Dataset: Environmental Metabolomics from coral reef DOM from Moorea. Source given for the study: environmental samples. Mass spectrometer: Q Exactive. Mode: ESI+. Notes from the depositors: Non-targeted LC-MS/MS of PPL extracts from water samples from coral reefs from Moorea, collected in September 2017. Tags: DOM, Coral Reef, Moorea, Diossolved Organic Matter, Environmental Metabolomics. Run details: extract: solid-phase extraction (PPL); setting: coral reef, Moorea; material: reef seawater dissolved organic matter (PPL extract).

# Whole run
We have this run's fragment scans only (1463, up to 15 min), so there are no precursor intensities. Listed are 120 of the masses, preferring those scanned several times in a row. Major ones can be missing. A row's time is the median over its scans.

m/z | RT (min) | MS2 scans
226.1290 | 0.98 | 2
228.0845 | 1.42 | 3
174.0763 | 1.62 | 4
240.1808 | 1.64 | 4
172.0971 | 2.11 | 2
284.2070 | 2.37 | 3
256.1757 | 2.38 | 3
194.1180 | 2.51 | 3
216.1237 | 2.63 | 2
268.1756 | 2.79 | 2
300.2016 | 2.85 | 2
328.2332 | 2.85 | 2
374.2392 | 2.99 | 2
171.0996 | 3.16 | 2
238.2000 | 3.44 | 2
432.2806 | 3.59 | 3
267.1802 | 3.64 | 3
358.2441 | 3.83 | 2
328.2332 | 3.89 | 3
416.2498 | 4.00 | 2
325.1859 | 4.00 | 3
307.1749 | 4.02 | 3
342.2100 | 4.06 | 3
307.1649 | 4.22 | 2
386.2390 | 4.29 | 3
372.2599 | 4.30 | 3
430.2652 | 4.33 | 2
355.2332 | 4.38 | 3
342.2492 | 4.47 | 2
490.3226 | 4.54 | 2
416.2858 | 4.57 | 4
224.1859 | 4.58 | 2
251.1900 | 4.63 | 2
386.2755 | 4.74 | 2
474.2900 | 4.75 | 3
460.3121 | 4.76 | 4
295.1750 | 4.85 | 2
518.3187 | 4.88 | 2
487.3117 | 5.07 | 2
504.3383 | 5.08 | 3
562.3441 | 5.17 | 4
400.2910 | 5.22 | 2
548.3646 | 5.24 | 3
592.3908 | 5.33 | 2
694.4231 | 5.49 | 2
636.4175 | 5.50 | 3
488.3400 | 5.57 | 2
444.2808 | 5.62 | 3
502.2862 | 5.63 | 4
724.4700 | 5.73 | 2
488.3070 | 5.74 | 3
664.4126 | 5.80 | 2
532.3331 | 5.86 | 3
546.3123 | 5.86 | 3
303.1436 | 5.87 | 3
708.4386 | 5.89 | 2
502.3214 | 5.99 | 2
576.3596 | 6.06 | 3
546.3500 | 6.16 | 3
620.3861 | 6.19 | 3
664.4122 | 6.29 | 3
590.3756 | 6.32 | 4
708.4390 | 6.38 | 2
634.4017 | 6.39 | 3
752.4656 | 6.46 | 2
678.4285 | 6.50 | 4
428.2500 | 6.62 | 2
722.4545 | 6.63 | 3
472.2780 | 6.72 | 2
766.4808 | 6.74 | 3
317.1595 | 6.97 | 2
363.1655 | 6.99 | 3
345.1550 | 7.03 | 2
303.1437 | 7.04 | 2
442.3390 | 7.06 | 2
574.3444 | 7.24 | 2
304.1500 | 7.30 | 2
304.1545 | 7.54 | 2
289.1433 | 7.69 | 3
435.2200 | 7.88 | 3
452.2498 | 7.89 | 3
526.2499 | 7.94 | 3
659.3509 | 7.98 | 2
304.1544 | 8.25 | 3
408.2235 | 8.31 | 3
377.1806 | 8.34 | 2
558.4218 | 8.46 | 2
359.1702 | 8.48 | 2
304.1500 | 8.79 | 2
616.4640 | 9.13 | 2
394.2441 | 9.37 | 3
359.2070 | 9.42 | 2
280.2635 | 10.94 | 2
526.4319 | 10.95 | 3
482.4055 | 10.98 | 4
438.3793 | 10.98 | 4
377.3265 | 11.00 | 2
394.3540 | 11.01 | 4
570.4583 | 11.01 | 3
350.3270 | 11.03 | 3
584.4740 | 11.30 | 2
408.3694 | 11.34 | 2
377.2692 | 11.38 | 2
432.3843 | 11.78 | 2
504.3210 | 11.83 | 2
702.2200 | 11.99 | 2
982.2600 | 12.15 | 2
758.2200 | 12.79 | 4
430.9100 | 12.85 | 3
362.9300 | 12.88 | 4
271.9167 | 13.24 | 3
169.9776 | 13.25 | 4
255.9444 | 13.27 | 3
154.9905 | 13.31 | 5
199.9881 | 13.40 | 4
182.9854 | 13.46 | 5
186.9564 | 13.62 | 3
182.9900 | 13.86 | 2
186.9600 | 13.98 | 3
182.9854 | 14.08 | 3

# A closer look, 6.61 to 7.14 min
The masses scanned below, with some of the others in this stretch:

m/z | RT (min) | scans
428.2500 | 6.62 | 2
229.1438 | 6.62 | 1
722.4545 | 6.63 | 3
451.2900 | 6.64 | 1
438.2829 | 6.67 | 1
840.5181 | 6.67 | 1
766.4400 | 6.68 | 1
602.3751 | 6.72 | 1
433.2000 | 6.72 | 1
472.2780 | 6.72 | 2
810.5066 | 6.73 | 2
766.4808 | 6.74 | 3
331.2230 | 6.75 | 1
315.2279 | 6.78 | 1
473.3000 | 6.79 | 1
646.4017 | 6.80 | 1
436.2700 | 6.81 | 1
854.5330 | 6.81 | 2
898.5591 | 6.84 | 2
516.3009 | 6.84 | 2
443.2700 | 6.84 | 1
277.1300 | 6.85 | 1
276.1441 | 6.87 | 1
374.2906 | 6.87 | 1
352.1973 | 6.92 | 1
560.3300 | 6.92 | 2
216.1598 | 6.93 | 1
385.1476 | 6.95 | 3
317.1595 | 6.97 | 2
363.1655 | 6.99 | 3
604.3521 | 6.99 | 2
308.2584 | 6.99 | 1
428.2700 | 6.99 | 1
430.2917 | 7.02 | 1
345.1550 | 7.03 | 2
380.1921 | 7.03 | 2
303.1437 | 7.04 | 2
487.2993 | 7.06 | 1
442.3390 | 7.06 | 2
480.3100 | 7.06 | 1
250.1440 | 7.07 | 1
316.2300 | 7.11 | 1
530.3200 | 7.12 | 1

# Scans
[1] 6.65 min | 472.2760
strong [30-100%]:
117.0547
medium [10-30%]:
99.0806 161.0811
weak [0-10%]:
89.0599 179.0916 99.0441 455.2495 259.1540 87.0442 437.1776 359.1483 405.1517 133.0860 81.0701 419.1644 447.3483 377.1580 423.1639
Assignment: Ion C20H42NO11+, likely [M+NH4]+ of C20H38O11; structure open.
Assigned peaks:
- 455.2495 C20H39O11+ loss of NH3
- 259.1540 C13H23O5+
- 179.0916 C7H15O5+
- 161.0811 C7H13O4+
- 117.0547 C5H9O3+
- 99.0806 C6H11O+
- 99.0441 C5H7O2+
- 89.0599 C4H9O2+

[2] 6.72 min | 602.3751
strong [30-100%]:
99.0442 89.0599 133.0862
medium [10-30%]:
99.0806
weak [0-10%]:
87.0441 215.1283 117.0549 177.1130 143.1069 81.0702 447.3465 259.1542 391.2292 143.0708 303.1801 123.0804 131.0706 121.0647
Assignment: Ion C27H56NO13+, likely [M+NH4]+ of C27H52O13; structure open.
Assigned peaks:
- 259.1542 C13H23O5+
- 215.1283 C11H19O4+
- 177.1130 C8H17O4+
- 143.1069 C8H15O2+
- 117.0549 C5H9O3+
- 99.0806 C6H11O+
- 99.0442 C5H7O2+
- 89.0599 C4H9O2+
- 87.0441 C4H7O2+
- 81.0702 C6H9+

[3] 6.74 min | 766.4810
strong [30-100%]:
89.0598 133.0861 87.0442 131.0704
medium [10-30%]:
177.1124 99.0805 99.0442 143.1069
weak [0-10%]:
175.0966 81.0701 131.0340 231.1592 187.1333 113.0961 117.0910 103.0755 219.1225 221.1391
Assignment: Ion C34H72NO17+, likely [M+NH4]+ of C34H68O17; structure open.
Assigned peaks:
- 231.1592 C12H23O4+
- 187.1333 C10H19O3+
- 177.1124 C8H17O4+
- 175.0966 C8H15O4+
- 143.1069 C8H15O2+
- 131.0704 C6H11O3+
- 131.0340 C5H7O4+
- 117.0910 C6H13O2+
- 113.0961 C7H13O+
- 99.0805 C6H11O+
- 99.0442 C5H7O2+
- 89.0598 C4H9O2+
- 87.0442 C4H7O2+
- 81.0701 C6H9+

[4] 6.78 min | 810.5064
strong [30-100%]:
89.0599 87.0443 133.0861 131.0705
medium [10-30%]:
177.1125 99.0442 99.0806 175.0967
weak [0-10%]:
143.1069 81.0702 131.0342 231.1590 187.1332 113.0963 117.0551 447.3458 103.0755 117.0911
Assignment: Ion C36H76NO18+, likely [M+NH4]+ of C36H72O18; structure open.
Assigned peaks:
- 231.1590 C12H23O4+
- 187.1332 C10H19O3+
- 177.1125 C8H17O4+
- 175.0967 C8H15O4+
- 143.1069 C8H15O2+
- 131.0705 C6H11O3+
- 131.0342 C5H7O4+
- 113.0963 C7H13O+
- 99.0806 C6H11O+
- 99.0442 C5H7O2+
- 89.0599 C4H9O2+
- 87.0443 C4H7O2+
- 81.0702 C6H9+

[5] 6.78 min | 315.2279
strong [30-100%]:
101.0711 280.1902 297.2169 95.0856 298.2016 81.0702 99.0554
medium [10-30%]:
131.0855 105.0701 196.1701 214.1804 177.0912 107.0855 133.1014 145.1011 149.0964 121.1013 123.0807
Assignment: Ion formula C16H31N2O4+; adduct and structure open.
Assigned peaks:
- 298.2016 C16H28NO4+ loss of NH3
- 297.2169 C16H29N2O3+ loss of H2O
- 280.1902 C16H26NO3+ loss of H2O + NH3
- 214.1804 C12H24NO2+ loss of C4H7NO2
- 196.1701 C12H22NO+ loss of C4H9NO3
- 149.0964 C10H13O+
- 145.1011 C11H13+
- 131.0855 C10H11+
- 123.0807 C8H11O+ loss of C8H20N2O3
- 121.1013 C9H13+ loss of C7H18N2O4
- 107.0855 C8H11+
- 105.0701 C8H9+
- 101.0711 C4H9N2O+
- 99.0554 C4H7N2O+
- 95.0856 C7H11+
- 81.0702 C6H9+

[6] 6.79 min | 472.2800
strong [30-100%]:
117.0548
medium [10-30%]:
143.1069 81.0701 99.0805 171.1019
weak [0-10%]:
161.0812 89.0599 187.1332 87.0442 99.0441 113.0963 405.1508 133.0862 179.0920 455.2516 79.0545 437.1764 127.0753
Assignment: By mass alone: 171.1019 C9H15O3+, 161.0812 C7H13O4+, 143.1069 C8H15O2+, 117.0548 C5H9O3+, 99.0805 C6H11O+, 99.0441 C5H7O2+, 89.0599 C4H9O2+, 87.0442 C4H7O2+, 81.0701 C6H9+. Candidate ion formulas, none certain: C26H38N3O5+ 0.31.

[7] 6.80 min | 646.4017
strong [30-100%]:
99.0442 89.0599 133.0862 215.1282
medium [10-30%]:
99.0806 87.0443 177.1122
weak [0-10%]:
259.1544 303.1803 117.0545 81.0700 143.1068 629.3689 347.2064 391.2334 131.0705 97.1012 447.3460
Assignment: Ion C29H60NO14+, likely [M+NH4]+ of C29H56O14; structure open. Likely class: Carboxylic acids and derivatives.
Assigned peaks:
- 347.2064 C17H31O7+
- 303.1803 C15H27O6+
- 259.1544 C13H23O5+
- 215.1282 C11H19O4+
- 177.1122 C8H17O4+
- 143.1068 C8H15O2+
- 117.0545 C5H9O3+
- 99.0806 C6H11O+
- 99.0442 C5H7O2+
- 89.0599 C4H9O2+
- 87.0443 C4H7O2+
- 81.0700 C6H9+
Ranked candidates for C29H56O14 [M+NH4]+:
- C#CCOCCOCCOCCOCCOCCOCCOCCOCCOCCOCCOCCOCCOCCO: 21%
- not listed: 79%

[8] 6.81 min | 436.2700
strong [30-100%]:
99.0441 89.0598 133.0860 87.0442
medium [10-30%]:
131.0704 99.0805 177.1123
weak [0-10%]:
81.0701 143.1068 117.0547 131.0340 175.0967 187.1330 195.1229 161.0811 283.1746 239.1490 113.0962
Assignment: Best ion formula, uncertain: C24H38NO6+.
Assigned peaks:
- 187.1330 C10H19O3+
- 175.0967 C8H15O4+
- 143.1068 C8H15O2+
- 131.0704 C6H11O3+
- 131.0340 C5H7O4+
- 117.0547 C5H9O3+
- 99.0805 C6H11O+
- 99.0441 C5H7O2+
- 87.0442 C4H7O2+
- 81.0701 C6H9+

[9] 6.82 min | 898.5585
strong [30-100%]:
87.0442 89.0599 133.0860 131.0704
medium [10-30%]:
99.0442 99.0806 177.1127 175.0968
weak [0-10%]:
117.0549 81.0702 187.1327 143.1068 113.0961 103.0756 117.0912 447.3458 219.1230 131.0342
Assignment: Ion C40H84NO20+, likely [M+NH4]+ of C40H80O20; structure open.
Assigned peaks:
- 187.1327 C10H19O3+
- 177.1127 C8H17O4+
- 175.0968 C8H15O4+
- 143.1068 C8H15O2+
- 131.0704 C6H11O3+
- 117.0549 C5H9O3+
- 113.0961 C7H13O+
- 103.0756 C5H11O2+
- 99.0806 C6H11O+
- 99.0442 C5H7O2+
- 89.0599 C4H9O2+
- 87.0442 C4H7O2+
- 81.0702 C6H9+

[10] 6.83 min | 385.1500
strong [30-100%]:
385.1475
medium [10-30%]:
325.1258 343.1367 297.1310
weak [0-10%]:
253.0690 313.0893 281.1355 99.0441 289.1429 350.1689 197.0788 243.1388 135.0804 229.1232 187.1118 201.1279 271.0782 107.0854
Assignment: By mass alone: 135.0804 C9H11O+, 107.0854 C8H11+, 99.0441 C5H7O2+.

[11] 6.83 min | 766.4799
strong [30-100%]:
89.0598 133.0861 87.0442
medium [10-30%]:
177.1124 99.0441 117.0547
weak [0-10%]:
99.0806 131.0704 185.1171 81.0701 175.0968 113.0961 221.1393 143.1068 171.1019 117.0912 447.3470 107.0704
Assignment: Ion C34H72NO17+, likely [M+NH4]+ of C34H68O17; structure open.
Assigned peaks:
- 185.1171 C10H17O3+
- 177.1124 C8H17O4+
- 175.0968 C8H15O4+
- 131.0704 C6H11O3+
- 117.0547 C5H9O3+
- 113.0961 C7H13O+
- 99.0806 C6H11O+
- 99.0441 C5H7O2+
- 89.0598 C4H9O2+
- 87.0442 C4H7O2+
- 81.0701 C6H9+

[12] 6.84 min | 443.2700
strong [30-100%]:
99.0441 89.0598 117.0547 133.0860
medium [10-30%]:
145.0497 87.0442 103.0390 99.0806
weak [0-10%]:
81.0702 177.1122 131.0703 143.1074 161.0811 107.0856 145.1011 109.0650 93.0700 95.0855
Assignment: Best ion formula, uncertain: C19H40NO10+. The selected precursor is its M+1 isotope peak.

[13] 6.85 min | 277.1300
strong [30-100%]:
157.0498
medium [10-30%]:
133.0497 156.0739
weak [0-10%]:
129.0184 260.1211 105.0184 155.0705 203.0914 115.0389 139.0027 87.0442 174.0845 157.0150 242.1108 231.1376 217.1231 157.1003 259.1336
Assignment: [M+H]+ of C12H20O7; a weak lead is Triethyl citrate, CCOC(=O)CC(O)(CC(=O)OCC)C(=O)OCC or something close to it.
Assigned peaks:
- 157.0498 C7H9O4+ loss of C5H12O3
- 155.0705 C8H11O3+ loss of C4H10O4
- 133.0497 C5H9O4+ loss of C7H12O3
- 129.0184 C5H5O4+ loss of C7H16O3
- 105.0184 C3H5O4+ loss of C9H16O3
Ranked candidates for C12H20O7 [M+H]+:
- Triethyl citrate, CCOC(=O)CC(O)(CC(=O)OCC)C(=O)OCC: 20%
- not listed: 80%

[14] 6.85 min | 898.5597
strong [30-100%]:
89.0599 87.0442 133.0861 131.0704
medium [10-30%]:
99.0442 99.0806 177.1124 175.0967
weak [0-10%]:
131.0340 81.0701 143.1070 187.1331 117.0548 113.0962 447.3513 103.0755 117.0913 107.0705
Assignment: Ion C40H84NO20+, likely [M+NH4]+ of C40H80O20; structure open.
Assigned peaks:
- 187.1331 C10H19O3+
- 177.1124 C8H17O4+
- 175.0967 C8H15O4+
- 143.1070 C8H15O2+
- 131.0704 C6H11O3+
- 131.0340 C5H7O4+
- 117.0548 C5H9O3+
- 113.0962 C7H13O+
- 99.0806 C6H11O+
- 99.0442 C5H7O2+
- 89.0599 C4H9O2+
- 87.0442 C4H7O2+
- 81.0701 C6H9+

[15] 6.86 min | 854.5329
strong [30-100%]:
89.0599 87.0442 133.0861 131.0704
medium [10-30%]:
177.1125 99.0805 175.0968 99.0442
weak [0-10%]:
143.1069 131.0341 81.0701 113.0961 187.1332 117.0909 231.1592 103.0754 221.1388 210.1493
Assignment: Ion C38H80NO19+, likely [M+NH4]+ of C38H76O19; structure open.
Assigned peaks:
- 187.1332 C10H19O3+
- 177.1125 C8H17O4+
- 175.0968 C8H15O4+
- 143.1069 C8H15O2+
- 131.0704 C6H11O3+
- 131.0341 C5H7O4+
- 113.0961 C7H13O+
- 99.0805 C6H11O+
- 99.0442 C5H7O2+
- 89.0599 C4H9O2+
- 87.0442 C4H7O2+
- 81.0701 C6H9+

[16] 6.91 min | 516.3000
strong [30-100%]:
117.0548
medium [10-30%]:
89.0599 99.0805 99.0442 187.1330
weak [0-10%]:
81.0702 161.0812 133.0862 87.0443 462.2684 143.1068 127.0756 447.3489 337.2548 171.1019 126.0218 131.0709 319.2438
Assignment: Best ion formula, uncertain: C26H46NO7S+.
Assigned peaks:
- 462.2684 C26H40NO4S+ loss of 3 H2O
- 187.1330 C10H19O3+
- 161.0812 C7H13O4+
- 143.1068 C8H15O2+
- 127.0756 C7H11O2+
- 117.0548 C5H9O3+
- 99.0805 C6H11O+
- 99.0442 C5H7O2+
- 87.0443 C4H7O2+
- 81.0702 C6H9+

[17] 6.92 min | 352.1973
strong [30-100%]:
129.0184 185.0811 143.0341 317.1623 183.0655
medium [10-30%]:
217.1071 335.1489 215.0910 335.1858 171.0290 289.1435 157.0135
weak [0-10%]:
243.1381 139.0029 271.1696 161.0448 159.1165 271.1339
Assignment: Ion C15H30NO8+, likely [M+NH4]+ of C15H26O8; structure open. Likely class: Carboxylic acids and derivatives. A better scan would help confirm this.
Assigned peaks:
- 217.1071 C10H17O5+ loss of C5H13NO3
- 185.0811 C9H13O4+
- 183.0655 C9H11O4+
- 171.0290 C7H7O5+
- 161.0448 C6H9O5+ loss of C9H21NO3
- 159.1165 C12H15+
- 157.0135 C6H5O5+
- 143.0341 C6H7O4+
- 129.0184 C5H5O4+

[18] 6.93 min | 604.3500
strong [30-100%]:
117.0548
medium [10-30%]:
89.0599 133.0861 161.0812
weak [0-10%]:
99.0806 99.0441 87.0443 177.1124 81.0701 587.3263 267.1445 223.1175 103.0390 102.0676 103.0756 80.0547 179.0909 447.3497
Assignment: By mass alone: 161.0812 C7H13O4+, 117.0548 C5H9O3+, 99.0806 C6H11O+, 99.0441 C5H7O2+, 89.0599 C4H9O2+. Commonly read as 89.0599 (polyethylene glycol unit), though other structures fit. Candidate ion formulas, none certain: C33H50NO9+ 0.28.

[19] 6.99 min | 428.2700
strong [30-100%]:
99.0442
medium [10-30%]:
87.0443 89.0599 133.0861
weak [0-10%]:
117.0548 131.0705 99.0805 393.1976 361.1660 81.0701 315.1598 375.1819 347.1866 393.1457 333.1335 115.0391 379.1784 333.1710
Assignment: By mass alone: 131.0705 C6H11O3+, 117.0548 C5H9O3+, 99.0805 C6H11O+, 99.0442 C5H7O2+, 89.0599 C4H9O2+, 87.0443 C4H7O2+. Commonly read as 89.0599 (polyethylene glycol unit), though other structures fit.

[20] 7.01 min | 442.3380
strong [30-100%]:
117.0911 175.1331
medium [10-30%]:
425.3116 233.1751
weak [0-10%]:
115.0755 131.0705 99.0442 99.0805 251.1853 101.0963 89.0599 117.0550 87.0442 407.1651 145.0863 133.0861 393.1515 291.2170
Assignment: Likely PPG (7), CC(O)COC(C)COC(C)COC(C)COC(C)COC(C)COC(C)CO (C21H44O8, [M+NH4]+). Likely class: Organooxygen compounds.
Assigned peaks:
- 425.3116 C21H45O8+ loss of NH3
- 251.1853 C12H27O5+ loss of C9H21NO3
- 233.1751 C12H25O4+
- 175.1331 C9H19O3+
- 131.0705 C6H11O3+
- 117.0911 C6H13O2+
- 115.0755 C6H11O2+
- 101.0963 C6H13O+
- 99.0805 C6H11O+
- 99.0442 C5H7O2+
Ranked candidates for C21H44O8 [M+NH4]+:
- PPG (7), CC(O)COC(C)COC(C)COC(C)COC(C)COC(C)COC(C)CO: 74%
- CC(O)COCC(C)OCC(C)OCC(C)OCC(C)OCC(C)OCC(C)O: 4%
- not listed: 22%

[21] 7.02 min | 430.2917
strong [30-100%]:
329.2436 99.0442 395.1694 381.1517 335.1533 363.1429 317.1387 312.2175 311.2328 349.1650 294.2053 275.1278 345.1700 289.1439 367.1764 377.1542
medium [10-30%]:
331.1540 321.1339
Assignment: Best ion formula, uncertain: C21H40N3O6+. Much of the strong signal is not assigned to this ion.

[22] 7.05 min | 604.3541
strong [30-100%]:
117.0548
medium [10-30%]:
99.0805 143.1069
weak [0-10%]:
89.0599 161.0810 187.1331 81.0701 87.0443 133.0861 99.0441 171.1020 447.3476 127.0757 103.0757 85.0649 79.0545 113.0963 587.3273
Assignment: Ion C26H54NO14+, likely [M+NH4]+ of C26H50O14; structure open.
Assigned peaks:
- 187.1331 C10H19O3+
- 161.0810 C7H13O4+
- 143.1069 C8H15O2+
- 117.0548 C5H9O3+
- 99.0805 C6H11O+
- 89.0599 C4H9O2+
- 87.0443 C4H7O2+
- 81.0701 C6H9+

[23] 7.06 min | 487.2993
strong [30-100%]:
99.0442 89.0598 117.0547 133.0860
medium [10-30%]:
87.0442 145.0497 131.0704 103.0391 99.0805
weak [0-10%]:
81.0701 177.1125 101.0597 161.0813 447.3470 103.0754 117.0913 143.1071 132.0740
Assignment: By mass alone: 161.0813 C7H13O4+, 145.0497 C6H9O4+, 131.0704 C6H11O3+, 117.0547 C5H9O3+, 103.0391 C4H7O3+, 101.0597 C5H9O2+, 99.0805 C6H11O+, 99.0442 C5H7O2+, 89.0598 C4H9O2+, 87.0442 C4H7O2+, 81.0701 C6H9+. Commonly read as 89.0598 (polyethylene glycol unit), though other structures fit.

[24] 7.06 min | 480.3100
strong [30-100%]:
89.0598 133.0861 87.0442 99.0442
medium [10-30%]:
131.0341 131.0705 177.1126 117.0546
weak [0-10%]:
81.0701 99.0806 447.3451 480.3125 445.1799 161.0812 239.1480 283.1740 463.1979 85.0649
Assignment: By mass alone: 131.0705 C6H11O3+, 131.0341 C5H7O4+, 117.0546 C5H9O3+, 99.0806 C6H11O+, 99.0442 C5H7O2+, 89.0598 C4H9O2+, 87.0442 C4H7O2+, 81.0701 C6H9+. Commonly read as 89.0598 (polyethylene glycol unit), though other structures fit. Candidate ion formulas, none certain: C23H47NO7P+ 0.13.

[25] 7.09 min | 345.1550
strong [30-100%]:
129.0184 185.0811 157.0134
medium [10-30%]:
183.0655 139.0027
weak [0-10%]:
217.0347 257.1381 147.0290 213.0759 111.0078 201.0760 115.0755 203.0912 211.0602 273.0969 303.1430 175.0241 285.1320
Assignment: Ion formula C16H25O8+; adduct and structure open.
Assigned peaks:
- 257.1381 C13H21O5+ loss of C3H4O3
- 217.0347 C8H9O7+ loss of C8H16O
- 185.0811 C9H13O4+ loss of C7H12O4
- 183.0655 C9H11O4+ loss of C7H14O4
- 157.0134 C6H5O5+ loss of C10H20O3
- 129.0184 C5H5O4+

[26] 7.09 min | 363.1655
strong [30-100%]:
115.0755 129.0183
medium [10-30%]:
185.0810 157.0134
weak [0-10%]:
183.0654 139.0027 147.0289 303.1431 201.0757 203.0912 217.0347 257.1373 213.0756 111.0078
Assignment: Ion formula C16H27O9+; adduct and structure open. Likely class: Carboxylic acids and derivatives.
Assigned peaks:
- 185.0810 C9H13O4+ loss of C7H14O5
- 183.0654 C9H11O4+ loss of C7H16O5
- 157.0134 C6H5O5+
- 129.0183 C5H5O4+
- 115.0755 C6H11O2+

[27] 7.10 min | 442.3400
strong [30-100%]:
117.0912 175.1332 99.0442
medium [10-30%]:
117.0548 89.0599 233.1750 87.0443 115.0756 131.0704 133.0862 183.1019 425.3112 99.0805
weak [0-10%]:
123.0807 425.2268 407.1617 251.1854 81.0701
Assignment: [M+NH4]+ of C21H44O8; a weak lead is PPG (7), CC(O)COC(C)COC(C)COC(C)COC(C)COC(C)COC(C)CO or something close to it.
Assigned peaks:
- 425.3112 C21H45O8+ loss of NH3
- 251.1854 C12H27O5+ loss of C9H21NO3
- 233.1750 C12H25O4+
- 183.1019 C10H15O3+
- 175.1332 C9H19O3+
- 131.0704 C6H11O3+
- 123.0807 C8H11O+
- 117.0912 C6H13O2+
- 117.0548 C5H9O3+
- 115.0756 C6H11O2+
- 99.0805 C6H11O+
- 99.0442 C5H7O2+
- 89.0599 C4H9O2+
- 87.0443 C4H7O2+
- 81.0701 C6H9+
Ranked candidates for C21H44O8 [M+NH4]+:
- PPG (7), CC(O)COC(C)COC(C)COC(C)COC(C)COC(C)COC(C)CO: 8%
- OCCCOCCCOCCCOCCCOCCCOCCCOCCCO: 3%
- not listed: 89%

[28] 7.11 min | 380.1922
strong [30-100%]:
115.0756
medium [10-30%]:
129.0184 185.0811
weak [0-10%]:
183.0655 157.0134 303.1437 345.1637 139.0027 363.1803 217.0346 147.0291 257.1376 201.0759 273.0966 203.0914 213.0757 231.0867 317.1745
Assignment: Ion C16H30NO9+, likely [M+NH4]+ of C16H26O9; structure open. Likely class: Carboxylic acids and derivatives.
Assigned peaks:
- 303.1437 C14H23O7+ loss of C2H7NO2
- 185.0811 C9H13O4+ loss of C7H17NO5
- 183.0655 C9H11O4+
- 157.0134 C6H5O5+
- 129.0184 C5H5O4+
- 115.0756 C6H11O2+

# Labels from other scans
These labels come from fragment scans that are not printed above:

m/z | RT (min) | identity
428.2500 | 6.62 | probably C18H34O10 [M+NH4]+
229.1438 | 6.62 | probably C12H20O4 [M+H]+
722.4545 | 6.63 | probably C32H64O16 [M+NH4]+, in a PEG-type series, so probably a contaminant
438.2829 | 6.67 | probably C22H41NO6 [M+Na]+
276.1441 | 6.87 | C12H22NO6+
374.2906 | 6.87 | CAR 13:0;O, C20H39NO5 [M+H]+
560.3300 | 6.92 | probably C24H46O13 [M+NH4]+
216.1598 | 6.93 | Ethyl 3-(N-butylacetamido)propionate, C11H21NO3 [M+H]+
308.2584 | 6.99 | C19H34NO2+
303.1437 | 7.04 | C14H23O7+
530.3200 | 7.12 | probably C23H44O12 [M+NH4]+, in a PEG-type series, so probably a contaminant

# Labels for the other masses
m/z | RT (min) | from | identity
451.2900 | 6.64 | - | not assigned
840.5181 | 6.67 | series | probably an ethoxylated polymer, one of a series with steps of C2H4O
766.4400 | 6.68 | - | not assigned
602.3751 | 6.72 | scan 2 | probably C27H52O13 [M+NH4]+
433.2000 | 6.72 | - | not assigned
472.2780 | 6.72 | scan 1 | probably C20H38O11 [M+NH4]+
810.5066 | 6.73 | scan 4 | probably C36H72O18 [M+NH4]+, in a PEG-type series, so probably a contaminant
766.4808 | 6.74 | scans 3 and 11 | probably C34H68O17 [M+NH4]+, in a PEG-type series, so probably a contaminant
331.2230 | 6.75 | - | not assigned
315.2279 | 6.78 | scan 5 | C16H31N2O4+
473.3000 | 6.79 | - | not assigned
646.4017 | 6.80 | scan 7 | probably C29H56O14 [M+NH4]+
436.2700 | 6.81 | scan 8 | tentatively C24H38NO6+
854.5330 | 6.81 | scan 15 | probably C38H76O19 [M+NH4]+, in a PEG-type series, so probably a contaminant
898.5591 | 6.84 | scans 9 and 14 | probably C40H80O20 [M+NH4]+, in a PEG-type series, so probably a contaminant
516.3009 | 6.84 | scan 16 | tentatively C26H46NO7S+
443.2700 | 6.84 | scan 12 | perhaps an isotope peak of C19H40NO10+
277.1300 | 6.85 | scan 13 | tentatively Triethyl citrate or an isomer, C12H20O7 [M+H]+, usually a lab contaminant
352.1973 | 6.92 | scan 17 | probably C15H26O8 [M+NH4]+
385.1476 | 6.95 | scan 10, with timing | probably [M+Na]+ of the molecule that gives 380.1921 (C16H26O9)
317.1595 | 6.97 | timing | probably [M+H-H2O]+ of the molecule that gives 352.1973 (C15H26O8)
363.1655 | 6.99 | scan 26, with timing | probably [M+H]+ of the molecule that gives 380.1921 (C16H26O9)
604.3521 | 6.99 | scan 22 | probably C26H50O14 [M+NH4]+
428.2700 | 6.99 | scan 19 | not assigned
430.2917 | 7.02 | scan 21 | tentatively C21H40N3O6+ (the spectrum may be mixed)
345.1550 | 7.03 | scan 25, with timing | probably [M+H-H2O]+ of the molecule that gives 380.1921 (C16H26O9)
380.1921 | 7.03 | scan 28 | probably C16H26O9 [M+NH4]+
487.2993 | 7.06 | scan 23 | not assigned
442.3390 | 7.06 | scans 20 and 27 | likely PPG (7), C21H44O8 [M+NH4]+, usually a lab contaminant
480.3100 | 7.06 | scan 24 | not assigned
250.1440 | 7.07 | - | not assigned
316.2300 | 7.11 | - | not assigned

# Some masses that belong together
- At 6.92 min, 2 masses probably come from one molecule, C15H26O8: 352.1973 [M+NH4]+ and 317.1595 [M+H-H2O]+.
- At 7.03 min, 4 masses probably come from one molecule, C16H26O9: 380.1921 [M+NH4]+, 363.1655 [M+H]+, 385.1476 [M+Na]+ and 345.1550 [M+H-H2O]+.